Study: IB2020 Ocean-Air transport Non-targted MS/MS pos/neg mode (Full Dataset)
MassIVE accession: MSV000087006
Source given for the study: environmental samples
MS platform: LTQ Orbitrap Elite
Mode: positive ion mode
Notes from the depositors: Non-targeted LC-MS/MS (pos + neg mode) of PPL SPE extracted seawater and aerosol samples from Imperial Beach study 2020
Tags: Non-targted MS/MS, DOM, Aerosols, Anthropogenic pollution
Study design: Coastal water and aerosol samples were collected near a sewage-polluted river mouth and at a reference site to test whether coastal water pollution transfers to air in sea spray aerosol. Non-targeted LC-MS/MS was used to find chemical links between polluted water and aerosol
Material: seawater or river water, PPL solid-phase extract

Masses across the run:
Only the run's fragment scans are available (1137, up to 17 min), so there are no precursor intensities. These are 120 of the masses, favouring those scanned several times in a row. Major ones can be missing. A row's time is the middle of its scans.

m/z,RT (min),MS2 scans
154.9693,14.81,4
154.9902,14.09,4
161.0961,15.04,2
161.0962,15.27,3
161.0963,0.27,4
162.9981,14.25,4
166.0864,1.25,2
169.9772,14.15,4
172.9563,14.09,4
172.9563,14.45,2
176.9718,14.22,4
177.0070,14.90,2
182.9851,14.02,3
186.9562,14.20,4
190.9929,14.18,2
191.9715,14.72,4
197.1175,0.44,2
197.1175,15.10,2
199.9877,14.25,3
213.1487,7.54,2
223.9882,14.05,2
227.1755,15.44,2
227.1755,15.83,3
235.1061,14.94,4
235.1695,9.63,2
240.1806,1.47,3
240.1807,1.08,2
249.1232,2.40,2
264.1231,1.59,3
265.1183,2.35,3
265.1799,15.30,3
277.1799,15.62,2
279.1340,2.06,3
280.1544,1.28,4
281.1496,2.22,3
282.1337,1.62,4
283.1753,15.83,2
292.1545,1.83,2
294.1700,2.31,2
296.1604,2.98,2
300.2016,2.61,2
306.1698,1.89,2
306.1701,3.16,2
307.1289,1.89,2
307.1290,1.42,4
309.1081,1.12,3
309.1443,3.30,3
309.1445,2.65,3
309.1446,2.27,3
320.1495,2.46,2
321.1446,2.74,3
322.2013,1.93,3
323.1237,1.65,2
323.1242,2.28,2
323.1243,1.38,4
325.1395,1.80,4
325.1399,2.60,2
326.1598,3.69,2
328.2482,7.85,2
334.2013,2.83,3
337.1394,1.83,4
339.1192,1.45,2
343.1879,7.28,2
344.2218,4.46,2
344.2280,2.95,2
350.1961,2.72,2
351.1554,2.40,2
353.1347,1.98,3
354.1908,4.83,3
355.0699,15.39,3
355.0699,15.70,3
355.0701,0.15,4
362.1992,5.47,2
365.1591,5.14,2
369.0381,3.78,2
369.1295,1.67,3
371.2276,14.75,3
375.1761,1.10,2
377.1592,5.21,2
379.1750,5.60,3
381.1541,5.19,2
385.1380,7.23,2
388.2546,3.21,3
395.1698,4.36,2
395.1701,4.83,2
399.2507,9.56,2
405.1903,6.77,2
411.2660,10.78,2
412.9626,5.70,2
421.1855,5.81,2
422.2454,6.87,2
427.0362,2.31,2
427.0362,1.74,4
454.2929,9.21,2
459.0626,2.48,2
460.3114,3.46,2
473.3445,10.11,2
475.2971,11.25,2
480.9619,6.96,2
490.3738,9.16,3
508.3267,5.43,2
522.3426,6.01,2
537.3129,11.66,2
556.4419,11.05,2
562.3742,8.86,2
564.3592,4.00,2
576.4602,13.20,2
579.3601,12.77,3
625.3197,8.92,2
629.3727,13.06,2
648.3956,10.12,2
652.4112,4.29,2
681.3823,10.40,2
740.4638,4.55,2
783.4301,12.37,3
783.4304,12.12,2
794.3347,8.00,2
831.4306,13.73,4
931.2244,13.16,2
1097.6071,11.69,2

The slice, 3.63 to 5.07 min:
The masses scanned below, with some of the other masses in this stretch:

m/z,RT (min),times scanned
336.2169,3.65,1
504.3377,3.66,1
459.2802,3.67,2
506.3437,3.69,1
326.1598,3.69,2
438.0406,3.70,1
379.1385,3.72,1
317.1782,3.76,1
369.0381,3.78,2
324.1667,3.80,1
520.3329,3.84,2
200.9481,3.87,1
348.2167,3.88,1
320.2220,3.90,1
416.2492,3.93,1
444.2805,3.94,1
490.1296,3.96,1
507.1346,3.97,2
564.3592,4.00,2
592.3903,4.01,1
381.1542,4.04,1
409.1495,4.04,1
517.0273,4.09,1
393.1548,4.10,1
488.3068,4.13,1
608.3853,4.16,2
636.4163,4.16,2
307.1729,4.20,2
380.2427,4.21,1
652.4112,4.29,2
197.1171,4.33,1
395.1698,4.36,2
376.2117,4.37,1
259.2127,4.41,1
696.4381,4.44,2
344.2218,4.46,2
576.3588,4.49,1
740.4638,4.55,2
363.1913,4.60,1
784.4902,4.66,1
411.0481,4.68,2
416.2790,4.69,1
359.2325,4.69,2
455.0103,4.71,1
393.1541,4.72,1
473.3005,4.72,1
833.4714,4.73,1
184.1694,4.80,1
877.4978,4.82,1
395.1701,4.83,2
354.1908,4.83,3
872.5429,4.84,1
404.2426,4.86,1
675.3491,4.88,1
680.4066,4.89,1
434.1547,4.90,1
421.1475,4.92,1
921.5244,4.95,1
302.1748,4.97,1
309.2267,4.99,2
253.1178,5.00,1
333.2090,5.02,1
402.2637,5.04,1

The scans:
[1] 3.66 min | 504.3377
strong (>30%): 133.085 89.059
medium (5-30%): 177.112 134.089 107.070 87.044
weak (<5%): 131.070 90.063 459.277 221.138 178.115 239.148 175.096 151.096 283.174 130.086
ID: [M+NH4]+ of C22H46O11; best candidate, uncertain: CCOCCOCCOCCOCCOCCOCCOCCOCCOCCOCCO. Estimated probability 0.64. Likely class: Organooxygen compounds.
Assigned peaks:
  177.112 C8H17O4+
  133.085 C6H13O3+
  131.070 C6H11O3+
  107.070 C4H11O3+
  89.059 C4H9O2+
  87.044 C4H7O2+
Possible structures for C22H46O11 [M+NH4]+ (probability):
  CCOCCOCCOCCOCCOCCOCCOCCOCCOCCOCCO, p=0.64
  OCCOCCOCCOCCOCCCCOCCOCCOCCOCCOCCO, p=0.03
  something else, p=0.33

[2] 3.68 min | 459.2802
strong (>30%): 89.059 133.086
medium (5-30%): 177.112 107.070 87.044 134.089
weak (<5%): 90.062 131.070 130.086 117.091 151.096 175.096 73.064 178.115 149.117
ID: Likely decaethylene glycol, OCCOCCOCCOCCOCCOCCOCCOCCOCCOCCO (C20H42O11, [M+H]+). Estimated probability 0.71. Likely class: Organooxygen compounds.
Assigned peaks:
  177.112 C8H17O4+ (*CCOCCOCCOCCO)
  133.086 C6H13O3+ (*CCOCCOCCO)
  107.070 C4H11O3+ (*OCCOCCO)
  89.059 C4H9O2+ (*CCOCCO)
  87.044 C4H7O2+
Possible structures for C20H42O11 [M+H]+ (probability):
  decaethylene glycol, OCCOCCOCCOCCOCCOCCOCCOCCOCCOCCO, p=0.71
  something else, p=0.29

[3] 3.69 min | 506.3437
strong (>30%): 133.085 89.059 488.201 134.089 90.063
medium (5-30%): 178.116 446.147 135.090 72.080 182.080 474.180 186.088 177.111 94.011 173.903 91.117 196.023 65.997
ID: By mass alone: 133.085 C6H13O3+, 89.059 C4H9O2+, 72.080 C4H10N+. No confident formula. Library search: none.

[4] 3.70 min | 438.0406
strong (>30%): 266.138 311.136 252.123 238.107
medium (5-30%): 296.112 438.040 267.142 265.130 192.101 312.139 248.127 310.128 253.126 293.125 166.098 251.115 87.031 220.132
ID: No confident formula. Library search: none.

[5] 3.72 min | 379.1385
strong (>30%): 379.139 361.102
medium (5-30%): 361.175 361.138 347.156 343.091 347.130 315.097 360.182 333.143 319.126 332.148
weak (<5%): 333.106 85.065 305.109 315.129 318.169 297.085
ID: Ion formula probably C19H23O8+. This scan alone may not settle the call.

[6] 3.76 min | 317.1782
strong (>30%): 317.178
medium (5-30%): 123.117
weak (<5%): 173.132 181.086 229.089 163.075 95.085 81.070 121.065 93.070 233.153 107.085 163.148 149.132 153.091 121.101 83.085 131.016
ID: Ion formula probably C16H29O4S+. This ion alone may not settle the call. Estimated probability 0.74.
Assigned peaks:
  317.178 C16H29O4S+ precursor
  233.153 C15H21O2+
  229.089 C11H17O3S+ (loss of C5H12O)
  181.086 C10H13O3+
  173.132 C13H17+
  163.148 C12H19+
  163.075 C10H11O2+
  153.091 C9H13O2+
  149.132 C11H17+
  131.016 C5H7O2S+
  123.117 C9H15+
  121.101 C9H13+
  121.065 C8H9O+
  107.085 C8H11+
  95.085 C7H11+
  93.070 C7H9+
  83.085 C6H11+
  81.070 C6H9+

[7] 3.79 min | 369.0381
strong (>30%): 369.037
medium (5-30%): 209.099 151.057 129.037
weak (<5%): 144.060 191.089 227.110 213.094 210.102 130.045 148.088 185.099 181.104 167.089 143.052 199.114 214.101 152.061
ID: Ranked ion formulas (unconfirmed): C16H18O4PS2+, score 0.40; C17H18ClO3S2+, score 0.27. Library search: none.

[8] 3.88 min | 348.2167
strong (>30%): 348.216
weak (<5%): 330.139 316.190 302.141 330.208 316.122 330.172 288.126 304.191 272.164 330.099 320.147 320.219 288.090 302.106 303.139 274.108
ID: Ion formula probably C20H30NO4+.

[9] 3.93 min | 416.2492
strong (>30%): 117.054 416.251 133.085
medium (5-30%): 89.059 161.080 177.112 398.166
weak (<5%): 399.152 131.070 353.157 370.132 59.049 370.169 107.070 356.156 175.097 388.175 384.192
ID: [M+NH4]+ of C17H34O10; best candidate, uncertain: COC(=O)COCCOCCOCCOCCOCCOCCOCCO. Estimated probability 0.69. Likely class: Carboxylic acids and derivatives.
Assigned peaks:
  416.251 C17H38NO10+ precursor
  177.112 C8H17O4+
  161.080 C7H13O4+
  133.085 C6H13O3+
  117.054 C5H9O3+
  89.059 C4H9O2+
Possible structures for C17H34O10 [M+NH4]+ (probability):
  COC(=O)COCCOCCOCCOCCOCCOCCOCCO, p=0.69
  O=C(O)CCOCCOCCOCCOCCOCCOCCOCCO, p=0.04
  something else, p=0.27

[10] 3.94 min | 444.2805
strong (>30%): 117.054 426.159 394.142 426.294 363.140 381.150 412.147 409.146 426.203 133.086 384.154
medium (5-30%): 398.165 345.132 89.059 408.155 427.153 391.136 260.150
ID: The ion is C19H42NO10+. This scan alone may not settle the call.

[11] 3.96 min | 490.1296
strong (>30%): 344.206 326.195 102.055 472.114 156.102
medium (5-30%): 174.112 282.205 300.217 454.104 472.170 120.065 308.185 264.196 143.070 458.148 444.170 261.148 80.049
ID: By mass alone: 174.112 C8H16NO3+, 156.102 C8H14NO2+, 143.070 C7H11O3+, 120.065 C4H10NO3+, 102.055 C4H8NO2+, 80.049 C5H6N+. No confident formula. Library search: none.

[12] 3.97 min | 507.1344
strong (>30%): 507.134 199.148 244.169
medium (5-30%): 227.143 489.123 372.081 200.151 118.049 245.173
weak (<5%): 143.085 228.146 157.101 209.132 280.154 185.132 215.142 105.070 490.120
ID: Mass differences fit H2O to 489.123. By mass alone: 157.101 C12H13+, 143.085 C11H11+, 118.049 C4H8NO3+. No confident formula. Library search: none.

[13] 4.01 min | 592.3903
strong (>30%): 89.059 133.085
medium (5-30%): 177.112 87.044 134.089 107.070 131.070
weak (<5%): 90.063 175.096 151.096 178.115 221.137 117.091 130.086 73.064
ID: Likely formula C26H54O13 ([M+NH4]+, ion C26H58NO13+). Estimated probability 0.77. Likely class: Organooxygen compounds.
Assigned peaks:
  177.112 C8H17O4+
  133.085 C6H13O3+
  131.070 C6H11O3+
  107.070 C4H11O3+
  89.059 C4H9O2+
  87.044 C4H7O2+
Possible structures for C26H54O13 [M+NH4]+ (probability):
  CCOCCOCCOCCOCCOCCOCCOCCOCCOCCOCCOCCOCCO, p=0.43
  OCCOCCOCCOCCOCCOCCCCOCCOCCOCCOCCOCCOCCO, p=0.05
  something else, p=0.52

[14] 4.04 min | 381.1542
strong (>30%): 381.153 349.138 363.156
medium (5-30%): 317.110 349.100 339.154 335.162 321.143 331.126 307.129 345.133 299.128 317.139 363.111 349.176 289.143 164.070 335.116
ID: Reads as calcium adduct ion (CaC14H28N3O5Na+). Estimated probability 0.60.

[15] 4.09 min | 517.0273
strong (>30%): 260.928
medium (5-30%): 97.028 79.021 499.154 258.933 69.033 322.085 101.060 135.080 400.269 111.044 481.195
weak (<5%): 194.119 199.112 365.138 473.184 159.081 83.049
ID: By mass alone: 101.060 C5H9O2+, 97.028 C5H5O2+, 69.033 C4H5O+. No confident formula. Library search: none.

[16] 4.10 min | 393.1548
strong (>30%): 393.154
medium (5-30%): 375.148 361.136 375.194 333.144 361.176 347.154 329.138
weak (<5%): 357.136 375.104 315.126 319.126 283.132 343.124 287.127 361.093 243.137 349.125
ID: The ion is C20H25O8+. This scan alone may not settle the call.

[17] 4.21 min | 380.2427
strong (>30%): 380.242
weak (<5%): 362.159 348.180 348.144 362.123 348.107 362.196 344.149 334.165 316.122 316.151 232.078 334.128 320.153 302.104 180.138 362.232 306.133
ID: Ion formula probably C21H34NO5+. This ion alone may not settle the call.

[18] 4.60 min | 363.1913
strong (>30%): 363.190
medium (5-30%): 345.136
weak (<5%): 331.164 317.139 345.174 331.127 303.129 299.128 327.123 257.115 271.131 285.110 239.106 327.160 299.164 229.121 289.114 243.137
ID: Mass differences fit CH4O to 331.164. No confident formula. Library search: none.

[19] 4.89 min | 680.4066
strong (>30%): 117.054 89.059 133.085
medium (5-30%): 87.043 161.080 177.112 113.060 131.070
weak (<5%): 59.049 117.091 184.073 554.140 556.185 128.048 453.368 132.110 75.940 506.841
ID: [M+NH4]+ of C29H58O16; best candidate, uncertain: COC(=O)COCCOCCOCCOCCOCCOCCOCCOCCOCCOCCOCCOCCOCCO. Estimated probability 0.67. Likely class: Carboxylic acids and derivatives.
Assigned peaks:
  161.080 C7H13O4+
  133.085 C6H13O3+
  131.070 C6H11O3+
  117.091 C6H13O2+
  117.054 C5H9O3+
  113.060 C6H9O2+
  89.059 C4H9O2+
  87.043 C4H7O2+
  59.049 C3H7O+
Possible structures for C29H58O16 [M+NH4]+ (probability):
  COC(=O)COCCOCCOCCOCCOCCOCCOCCOCCOCCOCCOCCOCCOCCO, p=0.67
  O=C(O)CCOCCOCCOCCOCCOCCOCCOCCOCCOCCOCCOCCOCCOCCO, p=0.03
  something else, p=0.30

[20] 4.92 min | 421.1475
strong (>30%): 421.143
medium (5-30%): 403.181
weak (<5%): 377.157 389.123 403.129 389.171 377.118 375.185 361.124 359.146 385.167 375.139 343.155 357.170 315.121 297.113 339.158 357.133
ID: Mass differences fit C2H4O2 to 361.124. No confident formula. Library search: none.

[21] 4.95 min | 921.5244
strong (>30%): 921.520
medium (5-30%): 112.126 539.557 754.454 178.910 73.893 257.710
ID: Ion formula probably C40H82NaO21+. This scan alone may not settle the call.

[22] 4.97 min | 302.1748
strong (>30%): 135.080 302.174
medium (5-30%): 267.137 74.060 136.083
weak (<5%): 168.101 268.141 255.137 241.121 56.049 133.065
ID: [M+H]+ of C18H23NO3; best candidate, uncertain: 4-[2-[4-(3-amino-2-hydroxypropoxy)phenyl]propan-2-yl]phenol, CC(C)(c1ccc(O)cc1)c1ccc(OCC(O)CN)cc1. Estimated probability 0.60. Likely class: Benzene and substituted derivatives.
Assigned peaks:
  302.174 C18H24NO3+ precursor
  267.137 C18H19O2+ (loss of H2O + NH3)
  135.080 C9H11O+
  74.060 C3H8NO+
Possible structures (probability):
  4-[2-[4-(3-amino-2-hydroxypropoxy)phenyl]propan-2-yl]phenol, CC(C)(c1ccc(O)cc1)c1ccc(OCC(O)CN)cc1 as [M+H]+, p=0.60
  4-[2-[4-(oxiran-2-ylmethoxy)phenyl]propan-2-yl]phenol, CC(C)(c1ccc(O)cc1)c1ccc(OCC2CO2)cc1 as [M+NH4]+, p=0.03
  something else, p=0.37

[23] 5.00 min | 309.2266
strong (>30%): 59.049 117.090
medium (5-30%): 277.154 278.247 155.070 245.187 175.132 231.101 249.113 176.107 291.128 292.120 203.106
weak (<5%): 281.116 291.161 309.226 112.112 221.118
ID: [M+H]+ of C15H32O6; a weak lead is PPG (5), CC(O)COC(C)COC(C)COC(C)COC(C)CO or something close to it. This scan alone may not settle the call. Estimated probability 0.70.
Assigned peaks:
  309.226 C15H33O6+ precursor
  175.132 C9H19O3+
  155.070 C8H11O3+
  117.090 C6H13O2+
  59.049 C3H7O+
Possible structures for C15H32O6 [M+H]+ (probability):
  PPG (5), CC(O)COC(C)COC(C)COC(C)COC(C)CO, p=0.35
  CC(O)COC(C)COCC(C)OCC(C)OCC(C)O, p=0.07
  something else, p=0.58

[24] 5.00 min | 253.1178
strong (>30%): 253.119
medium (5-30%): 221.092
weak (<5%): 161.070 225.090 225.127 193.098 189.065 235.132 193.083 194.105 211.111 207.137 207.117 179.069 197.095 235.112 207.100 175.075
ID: Mass differences fit CH4O to 221.092. Ranked ion formulas (unconfirmed): C12H17N2O4+, score 0.12. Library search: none.

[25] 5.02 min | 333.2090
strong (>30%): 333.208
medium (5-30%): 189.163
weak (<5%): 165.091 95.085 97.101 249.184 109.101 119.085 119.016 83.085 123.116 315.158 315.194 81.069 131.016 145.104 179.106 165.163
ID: By mass alone: 165.163 C12H21+, 123.116 C9H15+, 119.085 C9H11+, 109.101 C8H13+, 97.101 C7H13+, 95.085 C7H11+, 83.085 C6H11+, 81.069 C6H9+. No confident formula. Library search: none.

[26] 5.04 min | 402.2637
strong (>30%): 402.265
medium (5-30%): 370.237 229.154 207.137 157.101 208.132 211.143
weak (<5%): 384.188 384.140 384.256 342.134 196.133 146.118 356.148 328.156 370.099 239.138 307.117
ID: Mass differences fit CH4O to 370.237. By mass alone: 157.101 C12H13+. No confident formula. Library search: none.

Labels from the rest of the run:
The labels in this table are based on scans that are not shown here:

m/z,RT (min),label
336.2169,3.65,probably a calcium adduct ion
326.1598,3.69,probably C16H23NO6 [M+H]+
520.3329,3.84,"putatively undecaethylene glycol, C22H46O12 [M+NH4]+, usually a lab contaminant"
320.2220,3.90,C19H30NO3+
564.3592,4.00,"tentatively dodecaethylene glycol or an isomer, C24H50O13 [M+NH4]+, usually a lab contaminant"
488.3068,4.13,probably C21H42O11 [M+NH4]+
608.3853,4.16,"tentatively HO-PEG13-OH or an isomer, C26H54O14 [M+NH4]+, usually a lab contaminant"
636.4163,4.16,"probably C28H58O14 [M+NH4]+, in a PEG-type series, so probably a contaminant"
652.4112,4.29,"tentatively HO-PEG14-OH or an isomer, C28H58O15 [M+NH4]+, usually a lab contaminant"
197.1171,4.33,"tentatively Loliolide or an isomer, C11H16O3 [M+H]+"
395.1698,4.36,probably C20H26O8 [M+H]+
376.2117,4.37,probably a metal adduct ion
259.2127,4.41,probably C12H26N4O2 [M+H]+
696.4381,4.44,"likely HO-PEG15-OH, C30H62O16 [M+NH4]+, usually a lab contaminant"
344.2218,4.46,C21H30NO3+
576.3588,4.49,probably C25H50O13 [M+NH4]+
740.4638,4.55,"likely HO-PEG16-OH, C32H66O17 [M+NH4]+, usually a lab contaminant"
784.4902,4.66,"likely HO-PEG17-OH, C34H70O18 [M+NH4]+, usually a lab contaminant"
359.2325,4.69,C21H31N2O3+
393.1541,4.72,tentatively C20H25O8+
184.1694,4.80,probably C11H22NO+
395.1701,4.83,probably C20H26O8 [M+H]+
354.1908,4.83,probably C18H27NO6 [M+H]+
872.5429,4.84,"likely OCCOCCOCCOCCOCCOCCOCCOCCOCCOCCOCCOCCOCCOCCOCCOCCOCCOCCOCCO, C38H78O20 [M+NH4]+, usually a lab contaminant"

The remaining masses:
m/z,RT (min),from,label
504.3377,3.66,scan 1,"tentatively CCOCCOCCOCCOCCOCCOCCOCCOCCOCCOCCO, C22H46O11 [M+NH4]+, usually a lab contaminant"
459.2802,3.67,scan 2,"likely decaethylene glycol, C20H42O11 [M+H]+, usually a lab contaminant"
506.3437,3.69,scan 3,unknown
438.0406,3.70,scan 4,unknown
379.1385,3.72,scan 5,tentatively C19H23O8+
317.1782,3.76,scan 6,tentatively C16H29O4S+
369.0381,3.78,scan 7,unknown
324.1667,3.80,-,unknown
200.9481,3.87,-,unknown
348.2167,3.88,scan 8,tentatively C20H30NO4+
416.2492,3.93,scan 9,"tentatively COC(=O)COCCOCCOCCOCCOCCOCCOCCO, C17H34O10 [M+NH4]+, usually a lab contaminant"
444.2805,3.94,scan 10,probably C19H42NO10+
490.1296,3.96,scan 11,unknown
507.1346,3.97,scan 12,unknown
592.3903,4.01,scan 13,"probably C26H54O13 [M+NH4]+, in a PEG-type series, so probably a contaminant"
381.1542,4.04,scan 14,probably a calcium adduct ion
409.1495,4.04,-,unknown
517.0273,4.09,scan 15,unknown
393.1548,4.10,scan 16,probably C20H25O8+
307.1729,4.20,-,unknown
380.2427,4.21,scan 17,tentatively C21H34NO5+
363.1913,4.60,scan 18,unknown
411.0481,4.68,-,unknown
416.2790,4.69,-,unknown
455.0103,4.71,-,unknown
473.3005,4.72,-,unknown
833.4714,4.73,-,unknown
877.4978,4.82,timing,"probably [M+Na]+ of the molecule that gives 872.5429 (C38H78O20), usually a lab contaminant"
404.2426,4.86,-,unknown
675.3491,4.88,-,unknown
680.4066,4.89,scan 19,"tentatively COC(=O)COCCOCCOCCOCCOCCOCCOCCOCCOCCOCCOCCOCCOCCO, C29H58O16 [M+NH4]+, usually a lab contaminant"
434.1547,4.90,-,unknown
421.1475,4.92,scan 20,unknown
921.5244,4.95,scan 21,tentatively C40H82NaO21+
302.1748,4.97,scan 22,"tentatively 4-[2-[4-(3-amino-2-hydroxypropoxy)phenyl]propan-2-yl]phenol, C18H23NO3 [M+H]+, usually a lab contaminant"
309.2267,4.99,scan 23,"tentatively PPG (5) or an isomer, C15H32O6 [M+H]+, usually a lab contaminant"
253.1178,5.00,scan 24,unknown
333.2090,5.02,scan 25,unknown
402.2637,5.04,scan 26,unknown

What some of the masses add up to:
- At 4.84 min, 2 masses probably come from one molecule, likely OCCOCCOCCOCCOCCOCCOCCOCCOCCOCCOCCOCCOCCOCCOCCOCCOCCOCCOCCO (C38H78O20), usually a lab contaminant: 872.5429 [M+NH4]+ and 877.4978 [M+Na]+.